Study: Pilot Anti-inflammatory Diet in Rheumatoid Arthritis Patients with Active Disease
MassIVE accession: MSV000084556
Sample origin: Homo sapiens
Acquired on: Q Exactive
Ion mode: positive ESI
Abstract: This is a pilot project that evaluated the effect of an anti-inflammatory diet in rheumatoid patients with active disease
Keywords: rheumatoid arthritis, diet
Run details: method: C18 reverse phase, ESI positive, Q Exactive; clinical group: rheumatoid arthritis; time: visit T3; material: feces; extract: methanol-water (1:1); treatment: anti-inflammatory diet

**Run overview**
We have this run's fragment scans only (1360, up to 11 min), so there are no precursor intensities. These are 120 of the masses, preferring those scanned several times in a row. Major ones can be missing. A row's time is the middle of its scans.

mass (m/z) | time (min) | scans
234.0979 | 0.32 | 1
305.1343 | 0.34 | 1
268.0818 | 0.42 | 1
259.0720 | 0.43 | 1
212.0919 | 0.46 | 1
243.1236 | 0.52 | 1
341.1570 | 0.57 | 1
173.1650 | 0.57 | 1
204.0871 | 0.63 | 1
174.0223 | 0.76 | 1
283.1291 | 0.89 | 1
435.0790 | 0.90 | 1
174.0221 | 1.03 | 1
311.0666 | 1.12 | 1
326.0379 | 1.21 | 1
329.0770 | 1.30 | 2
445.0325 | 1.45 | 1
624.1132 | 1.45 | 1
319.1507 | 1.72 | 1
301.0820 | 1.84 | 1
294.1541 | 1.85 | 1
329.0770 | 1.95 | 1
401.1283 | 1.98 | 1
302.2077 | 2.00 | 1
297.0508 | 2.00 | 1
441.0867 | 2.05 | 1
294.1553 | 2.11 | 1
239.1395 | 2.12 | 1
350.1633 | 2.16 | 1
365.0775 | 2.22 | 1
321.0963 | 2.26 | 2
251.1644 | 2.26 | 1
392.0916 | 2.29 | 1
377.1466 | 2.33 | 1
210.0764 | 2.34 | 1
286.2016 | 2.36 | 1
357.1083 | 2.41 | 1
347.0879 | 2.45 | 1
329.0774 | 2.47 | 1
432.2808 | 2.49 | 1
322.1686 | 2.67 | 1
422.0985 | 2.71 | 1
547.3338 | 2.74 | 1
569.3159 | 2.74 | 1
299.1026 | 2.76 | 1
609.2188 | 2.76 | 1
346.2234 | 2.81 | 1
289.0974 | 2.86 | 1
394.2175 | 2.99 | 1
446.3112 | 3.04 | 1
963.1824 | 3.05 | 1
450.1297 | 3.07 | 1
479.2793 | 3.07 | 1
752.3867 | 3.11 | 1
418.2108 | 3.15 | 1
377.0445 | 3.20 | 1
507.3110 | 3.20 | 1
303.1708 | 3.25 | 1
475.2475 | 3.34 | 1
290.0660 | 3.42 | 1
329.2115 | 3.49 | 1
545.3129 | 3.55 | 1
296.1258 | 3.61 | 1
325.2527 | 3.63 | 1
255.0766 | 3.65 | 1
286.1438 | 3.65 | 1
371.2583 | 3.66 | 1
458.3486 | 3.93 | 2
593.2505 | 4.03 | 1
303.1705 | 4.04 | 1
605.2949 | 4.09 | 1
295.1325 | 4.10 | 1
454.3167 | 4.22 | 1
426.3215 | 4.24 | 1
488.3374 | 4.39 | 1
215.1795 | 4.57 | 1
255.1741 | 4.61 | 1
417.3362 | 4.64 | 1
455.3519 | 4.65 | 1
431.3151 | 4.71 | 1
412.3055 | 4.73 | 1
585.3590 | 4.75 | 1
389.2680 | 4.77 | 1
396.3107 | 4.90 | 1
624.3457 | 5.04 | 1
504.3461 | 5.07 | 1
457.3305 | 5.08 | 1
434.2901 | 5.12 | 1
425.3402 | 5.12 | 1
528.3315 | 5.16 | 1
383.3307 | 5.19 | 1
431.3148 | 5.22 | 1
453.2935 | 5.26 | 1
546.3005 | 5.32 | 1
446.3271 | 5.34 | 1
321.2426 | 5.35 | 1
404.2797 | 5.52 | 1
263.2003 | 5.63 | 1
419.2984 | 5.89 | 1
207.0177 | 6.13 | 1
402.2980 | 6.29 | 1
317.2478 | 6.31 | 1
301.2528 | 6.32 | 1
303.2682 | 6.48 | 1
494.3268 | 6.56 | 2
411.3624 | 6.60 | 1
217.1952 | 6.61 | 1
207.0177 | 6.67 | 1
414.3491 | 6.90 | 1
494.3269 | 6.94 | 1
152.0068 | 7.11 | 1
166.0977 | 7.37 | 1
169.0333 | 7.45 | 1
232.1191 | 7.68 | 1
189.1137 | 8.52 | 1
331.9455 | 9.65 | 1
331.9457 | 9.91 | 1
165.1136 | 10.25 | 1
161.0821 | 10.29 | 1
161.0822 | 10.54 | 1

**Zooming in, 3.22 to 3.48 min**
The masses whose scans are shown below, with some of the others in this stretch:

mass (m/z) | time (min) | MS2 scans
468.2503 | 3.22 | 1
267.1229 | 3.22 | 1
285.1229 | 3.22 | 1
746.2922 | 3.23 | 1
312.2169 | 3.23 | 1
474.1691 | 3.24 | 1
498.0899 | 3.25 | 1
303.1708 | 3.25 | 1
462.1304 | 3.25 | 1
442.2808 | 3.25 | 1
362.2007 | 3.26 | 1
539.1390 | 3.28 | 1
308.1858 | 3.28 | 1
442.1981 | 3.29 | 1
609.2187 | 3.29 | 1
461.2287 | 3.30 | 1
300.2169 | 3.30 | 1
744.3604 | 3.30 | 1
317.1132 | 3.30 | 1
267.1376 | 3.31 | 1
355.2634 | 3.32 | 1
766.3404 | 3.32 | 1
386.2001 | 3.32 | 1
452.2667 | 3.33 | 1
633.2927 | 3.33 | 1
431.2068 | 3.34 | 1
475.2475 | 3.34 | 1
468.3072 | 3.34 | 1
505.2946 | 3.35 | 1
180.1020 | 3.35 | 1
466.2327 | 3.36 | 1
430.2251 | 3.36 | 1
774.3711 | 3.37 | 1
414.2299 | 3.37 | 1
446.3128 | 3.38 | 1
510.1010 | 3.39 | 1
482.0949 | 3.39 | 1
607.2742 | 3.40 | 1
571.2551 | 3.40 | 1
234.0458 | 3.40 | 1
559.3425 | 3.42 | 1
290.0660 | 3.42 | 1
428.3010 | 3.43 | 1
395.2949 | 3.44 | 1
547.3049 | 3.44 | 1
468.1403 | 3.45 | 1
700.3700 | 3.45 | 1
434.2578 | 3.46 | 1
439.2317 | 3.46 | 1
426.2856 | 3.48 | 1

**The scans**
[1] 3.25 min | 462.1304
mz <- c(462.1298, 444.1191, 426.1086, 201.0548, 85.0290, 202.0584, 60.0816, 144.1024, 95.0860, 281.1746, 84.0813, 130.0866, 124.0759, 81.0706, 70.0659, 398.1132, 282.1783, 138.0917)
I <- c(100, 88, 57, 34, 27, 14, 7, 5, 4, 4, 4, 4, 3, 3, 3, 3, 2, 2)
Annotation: Small ions: 144.1024 C7H14NO2+, 85.0290 C4H5O2+. Candidate ion formulas, none certain: C24H20N3O7+ 0.35.

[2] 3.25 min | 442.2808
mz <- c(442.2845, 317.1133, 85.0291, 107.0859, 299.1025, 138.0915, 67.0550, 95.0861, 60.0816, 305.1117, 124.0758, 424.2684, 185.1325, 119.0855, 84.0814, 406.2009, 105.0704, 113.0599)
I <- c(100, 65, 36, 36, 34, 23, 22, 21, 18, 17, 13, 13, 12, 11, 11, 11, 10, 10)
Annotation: Small ions: 138.0915 C8H12NO+, 124.0758 C7H10NO+, 119.0855 C9H11+, 113.0599 C6H9O2+, 107.0859 C8H11+, 105.0704 C8H9+, 95.0861 C7H11+, 85.0291 C4H5O2+, 84.0814 C5H10N+, 67.0550 C5H7+.

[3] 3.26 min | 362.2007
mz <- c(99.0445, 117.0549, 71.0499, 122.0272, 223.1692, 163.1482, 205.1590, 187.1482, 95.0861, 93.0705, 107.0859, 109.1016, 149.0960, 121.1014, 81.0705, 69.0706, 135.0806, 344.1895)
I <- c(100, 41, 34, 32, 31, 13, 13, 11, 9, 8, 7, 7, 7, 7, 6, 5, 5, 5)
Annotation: Ion C17H32NO5S+, likely [M+H]+ of C17H31NO5S; structure open.
Fragment ions:
  344.1895: C17H30NO4S+
  223.1692: C14H23O2+
  205.1590: C14H21O+
  187.1482: C14H19+
  163.1482: C12H19+
  149.0960: C10H13O+
  135.0806: C9H11O+
  122.0272: C3H8NO2S+
  121.1014: C9H13+
  117.0549: C5H9O3+
  109.1016: C8H13+
  107.0859: C8H11+
  99.0445: C5H7O2+
  95.0861: C7H11+
  93.0705: C7H9+
  81.0705: C6H9+
  71.0499: C4H7O+
  69.0706: C5H9+

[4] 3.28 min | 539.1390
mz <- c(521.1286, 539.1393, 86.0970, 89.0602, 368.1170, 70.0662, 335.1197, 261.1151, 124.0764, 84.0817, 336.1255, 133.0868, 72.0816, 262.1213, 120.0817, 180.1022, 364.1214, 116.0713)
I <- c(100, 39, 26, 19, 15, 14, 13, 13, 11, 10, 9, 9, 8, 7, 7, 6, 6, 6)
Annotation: Losses from the precursor: H2O to 521.1286. Small ions: 133.0868 C6H13O3+, 124.0764 C7H10NO+, 120.0817 C8H10N+, 116.0713 C5H10NO2+, 89.0602 C4H9O2+, 86.0970 C5H12N+.

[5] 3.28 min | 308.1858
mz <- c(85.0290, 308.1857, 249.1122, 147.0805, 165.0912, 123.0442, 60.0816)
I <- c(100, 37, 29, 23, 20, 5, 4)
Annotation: Ion formula C17H26NO4+; adduct and structure open.
Fragment ions:
  308.1857: C17H26NO4+ precursor
  249.1122: C14H17O4+
  165.0912: C10H13O2+
  147.0805: C10H11O+
  123.0442: C7H7O2+
  85.0290: C4H5O2+
  60.0816: C3H10N+

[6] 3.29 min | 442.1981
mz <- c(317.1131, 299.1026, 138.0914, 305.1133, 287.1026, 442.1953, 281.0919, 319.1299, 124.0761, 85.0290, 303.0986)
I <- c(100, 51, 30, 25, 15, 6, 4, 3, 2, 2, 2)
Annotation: Best ion formula, uncertain: C23H28N3O6+.
Fragment ions:
  442.1953: C23H28N3O6+ precursor
  317.1131: C16H17N2O5+
  305.1133: C15H17N2O5+
  299.1026: C16H15N2O4+
  287.1026: C15H15N2O4+
  281.0919: C16H13N2O3+
  138.0914: C8H12NO+

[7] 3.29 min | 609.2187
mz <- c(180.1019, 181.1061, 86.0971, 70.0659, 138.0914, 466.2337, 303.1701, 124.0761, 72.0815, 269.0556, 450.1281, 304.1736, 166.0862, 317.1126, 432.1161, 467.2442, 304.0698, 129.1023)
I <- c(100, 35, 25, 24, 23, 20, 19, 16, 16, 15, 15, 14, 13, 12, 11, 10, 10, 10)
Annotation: Small ions: 138.0914 C8H12NO+, 129.1023 C6H13N2O+, 124.0761 C7H10NO+, 86.0971 C5H12N+, 72.0815 C4H10N+, 70.0659 C4H8N+.

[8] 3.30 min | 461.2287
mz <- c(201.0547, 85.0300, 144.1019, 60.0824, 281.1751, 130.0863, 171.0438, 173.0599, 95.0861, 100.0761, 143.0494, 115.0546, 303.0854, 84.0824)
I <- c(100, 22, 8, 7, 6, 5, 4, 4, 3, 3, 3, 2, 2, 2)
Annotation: Small ions: 144.1019 C7H14NO2+, 130.0863 C6H12NO2+. Candidate ion formulas, none certain: C24H33N2O7+ 0.32.

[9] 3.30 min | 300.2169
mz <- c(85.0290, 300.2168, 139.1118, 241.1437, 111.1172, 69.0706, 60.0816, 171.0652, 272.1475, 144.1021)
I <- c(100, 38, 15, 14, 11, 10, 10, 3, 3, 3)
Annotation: [M+H]+ of CAR 9:1, C16H29NO4 (rule-based lipid annotation).
Fragment ions:
  300.2168: C16H30NO4+ precursor
  241.1437: C13H21O4+
  139.1118: C9H15O+
  111.1172: C8H15+
  85.0290: C4H5O2+
  69.0706: C5H9+
  60.0816: C3H10N+

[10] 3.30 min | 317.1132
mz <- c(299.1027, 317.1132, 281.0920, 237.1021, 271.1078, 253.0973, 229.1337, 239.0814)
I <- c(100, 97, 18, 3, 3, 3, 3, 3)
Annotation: Ion formula C16H17N2O5+; adduct and structure open.
Fragment ions:
  317.1132: C16H17N2O5+ precursor
  299.1027: C16H15N2O4+
  281.0920: C16H13N2O3+

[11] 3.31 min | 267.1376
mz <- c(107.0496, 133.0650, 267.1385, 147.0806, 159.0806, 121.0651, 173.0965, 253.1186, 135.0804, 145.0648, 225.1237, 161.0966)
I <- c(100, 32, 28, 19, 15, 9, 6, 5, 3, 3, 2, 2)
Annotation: Ion formula C18H19O2+; adduct and structure open.
Fragment ions:
  267.1385: C18H19O2+ precursor
  173.0965: C12H13O+
  159.0806: C11H11O+
  147.0806: C10H11O+
  133.0650: C9H9O+
  121.0651: C8H9O+
  107.0496: C7H7O+

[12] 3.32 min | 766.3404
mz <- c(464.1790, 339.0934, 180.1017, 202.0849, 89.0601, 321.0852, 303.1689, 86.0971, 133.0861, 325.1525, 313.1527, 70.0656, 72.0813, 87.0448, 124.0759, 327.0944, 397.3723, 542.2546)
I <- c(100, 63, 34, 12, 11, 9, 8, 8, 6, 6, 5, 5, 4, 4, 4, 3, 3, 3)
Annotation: Small ions: 133.0861 C6H13O3+, 89.0601 C4H9O2+, 86.0971 C5H12N+.

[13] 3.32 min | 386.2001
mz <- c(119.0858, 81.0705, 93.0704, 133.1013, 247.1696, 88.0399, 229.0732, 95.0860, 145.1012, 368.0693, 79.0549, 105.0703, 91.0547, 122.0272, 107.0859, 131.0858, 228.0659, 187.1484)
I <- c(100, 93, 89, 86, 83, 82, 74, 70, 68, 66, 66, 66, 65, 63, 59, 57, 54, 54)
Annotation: Ion C19H32NO5S+, likely [M+H]+ of C19H31NO5S; structure open.
Ranked candidates for C19H31NO5S [M+H]+:
  CC1CCCC=CC2CCCC2C(O)C(SCC(N)C(=O)O)CC(=O)O1 (in silico), p=0.15
  none of these, p=0.85
Fragment ions:
  247.1696: C16H23O2+
  187.1484: C14H19+
  145.1012: C11H13+
  133.1013: C10H13+
  131.0858: C10H11+
  122.0272: C3H8NO2S+
  119.0858: C9H11+
  107.0859: C8H11+
  105.0703: C8H9+
  95.0860: C7H11+
  93.0704: C7H9+
  91.0547: C7H7+
  88.0399: C3H6NO2+
  81.0705: C6H9+
  79.0549: C6H7+

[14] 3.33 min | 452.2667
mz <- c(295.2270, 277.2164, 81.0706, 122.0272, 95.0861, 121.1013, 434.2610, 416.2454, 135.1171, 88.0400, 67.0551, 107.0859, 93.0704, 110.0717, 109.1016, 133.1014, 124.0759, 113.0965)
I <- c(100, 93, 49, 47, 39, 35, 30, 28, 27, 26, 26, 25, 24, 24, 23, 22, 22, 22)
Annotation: Ion C21H42NO7S+, likely [M+H]+ of C21H41NO7S; structure open.
Fragment ions:
  295.2270: C18H31O3+
  277.2164: C18H29O2+
  135.1171: C10H15+
  133.1014: C10H13+
  124.0759: C7H10NO+
  122.0272: C3H8NO2S+
  121.1013: C9H13+
  113.0965: C7H13O+
  109.1016: C8H13+
  107.0859: C8H11+
  95.0861: C7H11+
  93.0704: C7H9+
  88.0400: C3H6NO2+
  81.0706: C6H9+
  67.0551: C5H7+

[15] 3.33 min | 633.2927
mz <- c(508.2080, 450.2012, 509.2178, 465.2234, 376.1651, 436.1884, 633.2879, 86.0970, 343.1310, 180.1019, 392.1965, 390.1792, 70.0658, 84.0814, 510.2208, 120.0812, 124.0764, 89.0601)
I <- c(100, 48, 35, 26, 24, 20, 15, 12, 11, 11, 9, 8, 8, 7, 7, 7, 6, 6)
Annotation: Best ion formula, uncertain: C34H41N4O8+.
Fragment ions:
  633.2879: C34H41N4O8+ precursor
  509.2178: C29H33O8+
  508.2080: C27H30N3O7+
  465.2234: C23H33N2O8+
  450.2012: C22H30N2O8+•
  436.1884: C24H26N3O5+
  392.1965: C23H26N3O3+
  376.1651: C22H22N3O3+
  343.1310: C18H19N2O5+
  180.1019: C10H14NO2+
  124.0764: C7H10NO+
  120.0812: C8H10N+
  86.0970: C5H12N+
  84.0814: C5H10N+
  70.0658: C4H8N+

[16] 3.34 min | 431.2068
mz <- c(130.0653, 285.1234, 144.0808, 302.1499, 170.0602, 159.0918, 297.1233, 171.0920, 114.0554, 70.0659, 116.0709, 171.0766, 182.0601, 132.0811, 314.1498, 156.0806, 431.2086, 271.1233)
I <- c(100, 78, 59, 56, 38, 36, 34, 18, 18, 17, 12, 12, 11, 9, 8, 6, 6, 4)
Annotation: Small ions: 171.0920 C11H11N2+, 171.0766 C7H11N2O3+, 159.0918 C10H11N2+, 156.0806 C11H10N+, 144.0808 C10H10N+, 132.0811 C9H10N+, 130.0653 C9H8N+, 116.0709 C5H10NO2+, 114.0554 C5H8NO2+, 70.0659 C4H8N+.

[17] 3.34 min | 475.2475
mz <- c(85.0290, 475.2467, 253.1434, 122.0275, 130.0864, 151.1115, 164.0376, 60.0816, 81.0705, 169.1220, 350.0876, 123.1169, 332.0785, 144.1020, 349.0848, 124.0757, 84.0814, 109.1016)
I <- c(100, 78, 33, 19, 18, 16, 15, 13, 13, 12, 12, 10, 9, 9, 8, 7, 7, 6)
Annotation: Ion C22H39N2O7S+, likely [M+H]+ of C22H38N2O7S; structure open.
Ranked candidates for C22H38N2O7S [M+H]+:
  CCCCCC=CC(CC(=O)OC(CC(=O)[O-])C[N+](C)(C)C)SCC(NC(C)=O)C(=O)O (in silico), p=0.15
  none of these, p=0.85
Fragment ions:
  475.2467: C22H39N2O7S+ precursor
  253.1434: C14H21O4+
  169.1220: C10H17O2+
  164.0376: C5H10NO3S+
  151.1115: C10H15O+
  144.1020: C7H14NO2+
  130.0864: C6H12NO2+
  124.0757: C7H10NO+
  123.1169: C9H15+
  122.0275: C3H8NO2S+
  109.1016: C8H13+
  85.0290: C4H5O2+
  84.0814: C5H10N+
  81.0705: C6H9+
  60.0816: C3H10N+

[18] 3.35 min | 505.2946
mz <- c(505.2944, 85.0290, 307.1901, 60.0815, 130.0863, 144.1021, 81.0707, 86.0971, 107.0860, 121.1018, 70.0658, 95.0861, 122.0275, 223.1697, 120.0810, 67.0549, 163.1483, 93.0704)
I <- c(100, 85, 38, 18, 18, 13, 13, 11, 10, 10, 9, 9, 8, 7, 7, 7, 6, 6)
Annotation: Small ions: 163.1483 C12H19+, 144.1021 C7H14NO2+, 130.0863 C6H12NO2+, 121.1018 C9H13+, 120.0810 C8H10N+, 107.0860 C8H11+, 95.0861 C7H11+, 93.0704 C7H9+, 86.0971 C5H12N+, 85.0290 C4H5O2+, 81.0707 C6H9+, 70.0658 C4H8N+, 67.0549 C5H7+, 60.0815 C3H10N+. Candidate ion formulas, none certain: C24H45N2O7S+ 0.23.

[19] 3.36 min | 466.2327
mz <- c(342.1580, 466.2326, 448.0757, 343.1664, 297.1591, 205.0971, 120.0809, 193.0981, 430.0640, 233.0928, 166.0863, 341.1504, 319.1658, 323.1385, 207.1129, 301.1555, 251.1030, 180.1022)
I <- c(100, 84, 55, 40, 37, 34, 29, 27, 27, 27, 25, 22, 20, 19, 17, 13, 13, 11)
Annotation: Small ions: 120.0809 C8H10N+.

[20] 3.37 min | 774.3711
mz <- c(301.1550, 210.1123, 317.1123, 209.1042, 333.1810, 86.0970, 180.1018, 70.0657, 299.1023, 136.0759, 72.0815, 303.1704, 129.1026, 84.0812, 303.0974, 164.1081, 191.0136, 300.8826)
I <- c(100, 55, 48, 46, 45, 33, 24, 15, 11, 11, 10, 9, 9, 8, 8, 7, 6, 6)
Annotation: Small ions: 136.0759 C8H10NO+, 129.1026 C6H13N2O+, 86.0970 C5H12N+, 84.0812 C5H10N+, 72.0815 C4H10N+, 70.0657 C4H8N+.

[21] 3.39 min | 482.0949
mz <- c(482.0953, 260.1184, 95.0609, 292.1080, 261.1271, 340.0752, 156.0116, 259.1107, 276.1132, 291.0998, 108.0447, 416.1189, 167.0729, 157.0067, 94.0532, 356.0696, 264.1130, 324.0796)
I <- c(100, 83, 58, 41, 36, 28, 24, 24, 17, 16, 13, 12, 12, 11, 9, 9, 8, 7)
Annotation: Ion formula C22H20N5O4S2+; adduct and structure open.
Fragment ions:
  482.0953: C22H20N5O4S2+ precursor
  416.1189: C22H18N5O2S+
  356.0696: C17H14N3O4S+
  340.0752: C17H14N3O3S+
  261.1271: C19H17O+
  157.0067: C5H5N2O2S+
  156.0116: C6H6NO2S+
  108.0447: C6H6NO+
  95.0609: C5H7N2+
  94.0532: C5H6N2+•

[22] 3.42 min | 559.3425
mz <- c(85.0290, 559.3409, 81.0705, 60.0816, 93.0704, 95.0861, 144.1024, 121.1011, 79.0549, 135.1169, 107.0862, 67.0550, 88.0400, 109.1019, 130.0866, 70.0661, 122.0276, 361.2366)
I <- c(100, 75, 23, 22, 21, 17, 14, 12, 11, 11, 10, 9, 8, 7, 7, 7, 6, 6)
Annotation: Small ions: 144.1024 C7H14NO2+, 135.1169 C10H15+, 130.0866 C6H12NO2+, 121.1011 C9H13+, 109.1019 C8H13+, 107.0862 C8H11+, 95.0861 C7H11+, 93.0704 C7H9+, 88.0400 C3H6NO2+, 85.0290 C4H5O2+, 81.0705 C6H9+, 79.0549 C6H7+, 67.0550 C5H7+.

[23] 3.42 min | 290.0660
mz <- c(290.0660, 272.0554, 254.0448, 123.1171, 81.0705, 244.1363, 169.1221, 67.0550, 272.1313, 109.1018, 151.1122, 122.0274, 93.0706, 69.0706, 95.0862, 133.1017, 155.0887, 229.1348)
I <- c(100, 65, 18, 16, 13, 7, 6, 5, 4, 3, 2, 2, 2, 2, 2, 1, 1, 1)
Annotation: Best ion formula, uncertain: C14H12NO6+.
Ranked candidates for C14H11NO6 [M+H]+:
  Dianthramine, O=C(O)c1ccc(O)cc1Nc1cc(O)ccc1C(=O)O, p=0.21
  none of these, p=0.79
Fragment ions:
  290.0660: C14H12NO6+ precursor
  272.0554: C14H10NO5+
  254.0448: C14H8NO4+
  67.0550: C5H7+

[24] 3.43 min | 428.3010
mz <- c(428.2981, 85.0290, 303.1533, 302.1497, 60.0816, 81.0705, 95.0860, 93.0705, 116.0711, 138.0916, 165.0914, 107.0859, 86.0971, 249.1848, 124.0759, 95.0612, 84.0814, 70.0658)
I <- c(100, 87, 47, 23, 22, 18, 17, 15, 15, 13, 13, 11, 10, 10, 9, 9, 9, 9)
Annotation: Lipid: CAR 16:2;O2 (C23H41NO6, [M+H]+).
Fragment ions:
  428.2981: C23H42NO6+ precursor
  249.1848: C16H25O2+
  165.0914: C10H13O2+
  138.0916: C8H12NO+
  124.0759: C7H10NO+
  116.0711: C5H10NO2+
  107.0859: C8H11+
  95.0860: C7H11+
  93.0705: C7H9+
  86.0971: C5H12N+
  85.0290: C4H5O2+
  84.0814: C5H10N+
  81.0705: C6H9+
  70.0658: C4H8N+
  60.0816: C3H10N+

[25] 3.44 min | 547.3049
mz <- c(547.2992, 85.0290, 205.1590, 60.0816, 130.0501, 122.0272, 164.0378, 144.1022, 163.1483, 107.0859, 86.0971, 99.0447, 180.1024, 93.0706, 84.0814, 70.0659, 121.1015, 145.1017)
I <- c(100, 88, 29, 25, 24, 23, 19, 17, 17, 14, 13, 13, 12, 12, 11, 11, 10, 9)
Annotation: Small ions: 163.1483 C12H19+, 145.1017 C11H13+, 144.1022 C7H14NO2+, 130.0501 C5H8NO3+, 121.1015 C9H13+, 107.0859 C8H11+, 99.0447 C5H7O2+, 93.0706 C7H9+, 86.0971 C5H12N+, 85.0290 C4H5O2+, 84.0814 C5H10N+, 70.0659 C4H8N+. Candidate ion formulas, none certain: C26H47N2O8S+ 0.47.

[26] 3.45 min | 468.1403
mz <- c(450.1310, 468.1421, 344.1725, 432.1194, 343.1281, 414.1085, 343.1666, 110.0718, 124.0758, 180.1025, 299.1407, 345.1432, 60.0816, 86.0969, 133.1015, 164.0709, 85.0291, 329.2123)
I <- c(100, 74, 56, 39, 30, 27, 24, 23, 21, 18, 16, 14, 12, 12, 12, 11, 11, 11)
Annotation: Losses from the precursor: H2O to 450.1310, 2 H2O to 432.1194, 3 H2O to 414.1085. Small ions: 133.1015 C10H13+, 124.0758 C7H10NO+, 110.0718 C5H8N3+, 86.0969 C5H12N+, 85.0291 C4H5O2+, 60.0816 C3H10N+.

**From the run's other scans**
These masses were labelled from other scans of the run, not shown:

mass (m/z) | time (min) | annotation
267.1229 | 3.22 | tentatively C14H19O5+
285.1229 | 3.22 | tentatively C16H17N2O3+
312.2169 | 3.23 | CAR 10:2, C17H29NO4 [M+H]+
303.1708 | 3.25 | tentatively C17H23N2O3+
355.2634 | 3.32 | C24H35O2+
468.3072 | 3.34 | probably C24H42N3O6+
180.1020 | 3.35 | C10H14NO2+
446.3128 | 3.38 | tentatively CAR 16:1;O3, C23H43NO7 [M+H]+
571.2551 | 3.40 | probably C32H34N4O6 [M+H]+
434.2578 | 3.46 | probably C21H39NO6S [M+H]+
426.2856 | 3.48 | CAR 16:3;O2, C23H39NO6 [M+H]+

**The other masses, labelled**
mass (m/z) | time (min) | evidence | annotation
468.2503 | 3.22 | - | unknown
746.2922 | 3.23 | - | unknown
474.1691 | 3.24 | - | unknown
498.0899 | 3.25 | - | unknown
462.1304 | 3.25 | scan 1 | unknown
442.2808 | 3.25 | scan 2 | unknown
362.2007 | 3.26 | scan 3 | probably C17H31NO5S [M+H]+
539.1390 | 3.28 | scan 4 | unknown
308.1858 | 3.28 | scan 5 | C17H26NO4+
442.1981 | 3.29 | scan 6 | tentatively C23H28N3O6+
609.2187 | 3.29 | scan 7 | unknown
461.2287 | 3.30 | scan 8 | unknown
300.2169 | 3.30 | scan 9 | CAR 9:1, C16H29NO4 [M+H]+
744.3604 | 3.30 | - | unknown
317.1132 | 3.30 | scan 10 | C16H17N2O5+
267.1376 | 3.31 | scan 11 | C18H19O2+
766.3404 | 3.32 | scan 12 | unknown
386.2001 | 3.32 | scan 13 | probably C19H31NO5S [M+H]+
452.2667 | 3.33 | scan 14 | probably C21H41NO7S [M+H]+
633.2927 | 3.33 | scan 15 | tentatively C34H41N4O8+
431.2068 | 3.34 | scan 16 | unknown
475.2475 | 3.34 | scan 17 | probably C22H38N2O7S [M+H]+
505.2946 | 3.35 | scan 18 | unknown
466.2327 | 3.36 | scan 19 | unknown
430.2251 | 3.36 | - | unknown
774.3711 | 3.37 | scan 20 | unknown
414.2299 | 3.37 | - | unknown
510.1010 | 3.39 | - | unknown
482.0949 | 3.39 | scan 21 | C22H20N5O4S2+
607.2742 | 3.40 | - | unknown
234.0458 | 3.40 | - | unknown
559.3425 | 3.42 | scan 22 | unknown
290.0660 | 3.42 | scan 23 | tentatively C14H12NO6+
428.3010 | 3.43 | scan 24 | CAR 16:2;O2, C23H41NO6 [M+H]+
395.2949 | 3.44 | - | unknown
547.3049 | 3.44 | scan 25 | unknown
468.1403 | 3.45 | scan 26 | unknown
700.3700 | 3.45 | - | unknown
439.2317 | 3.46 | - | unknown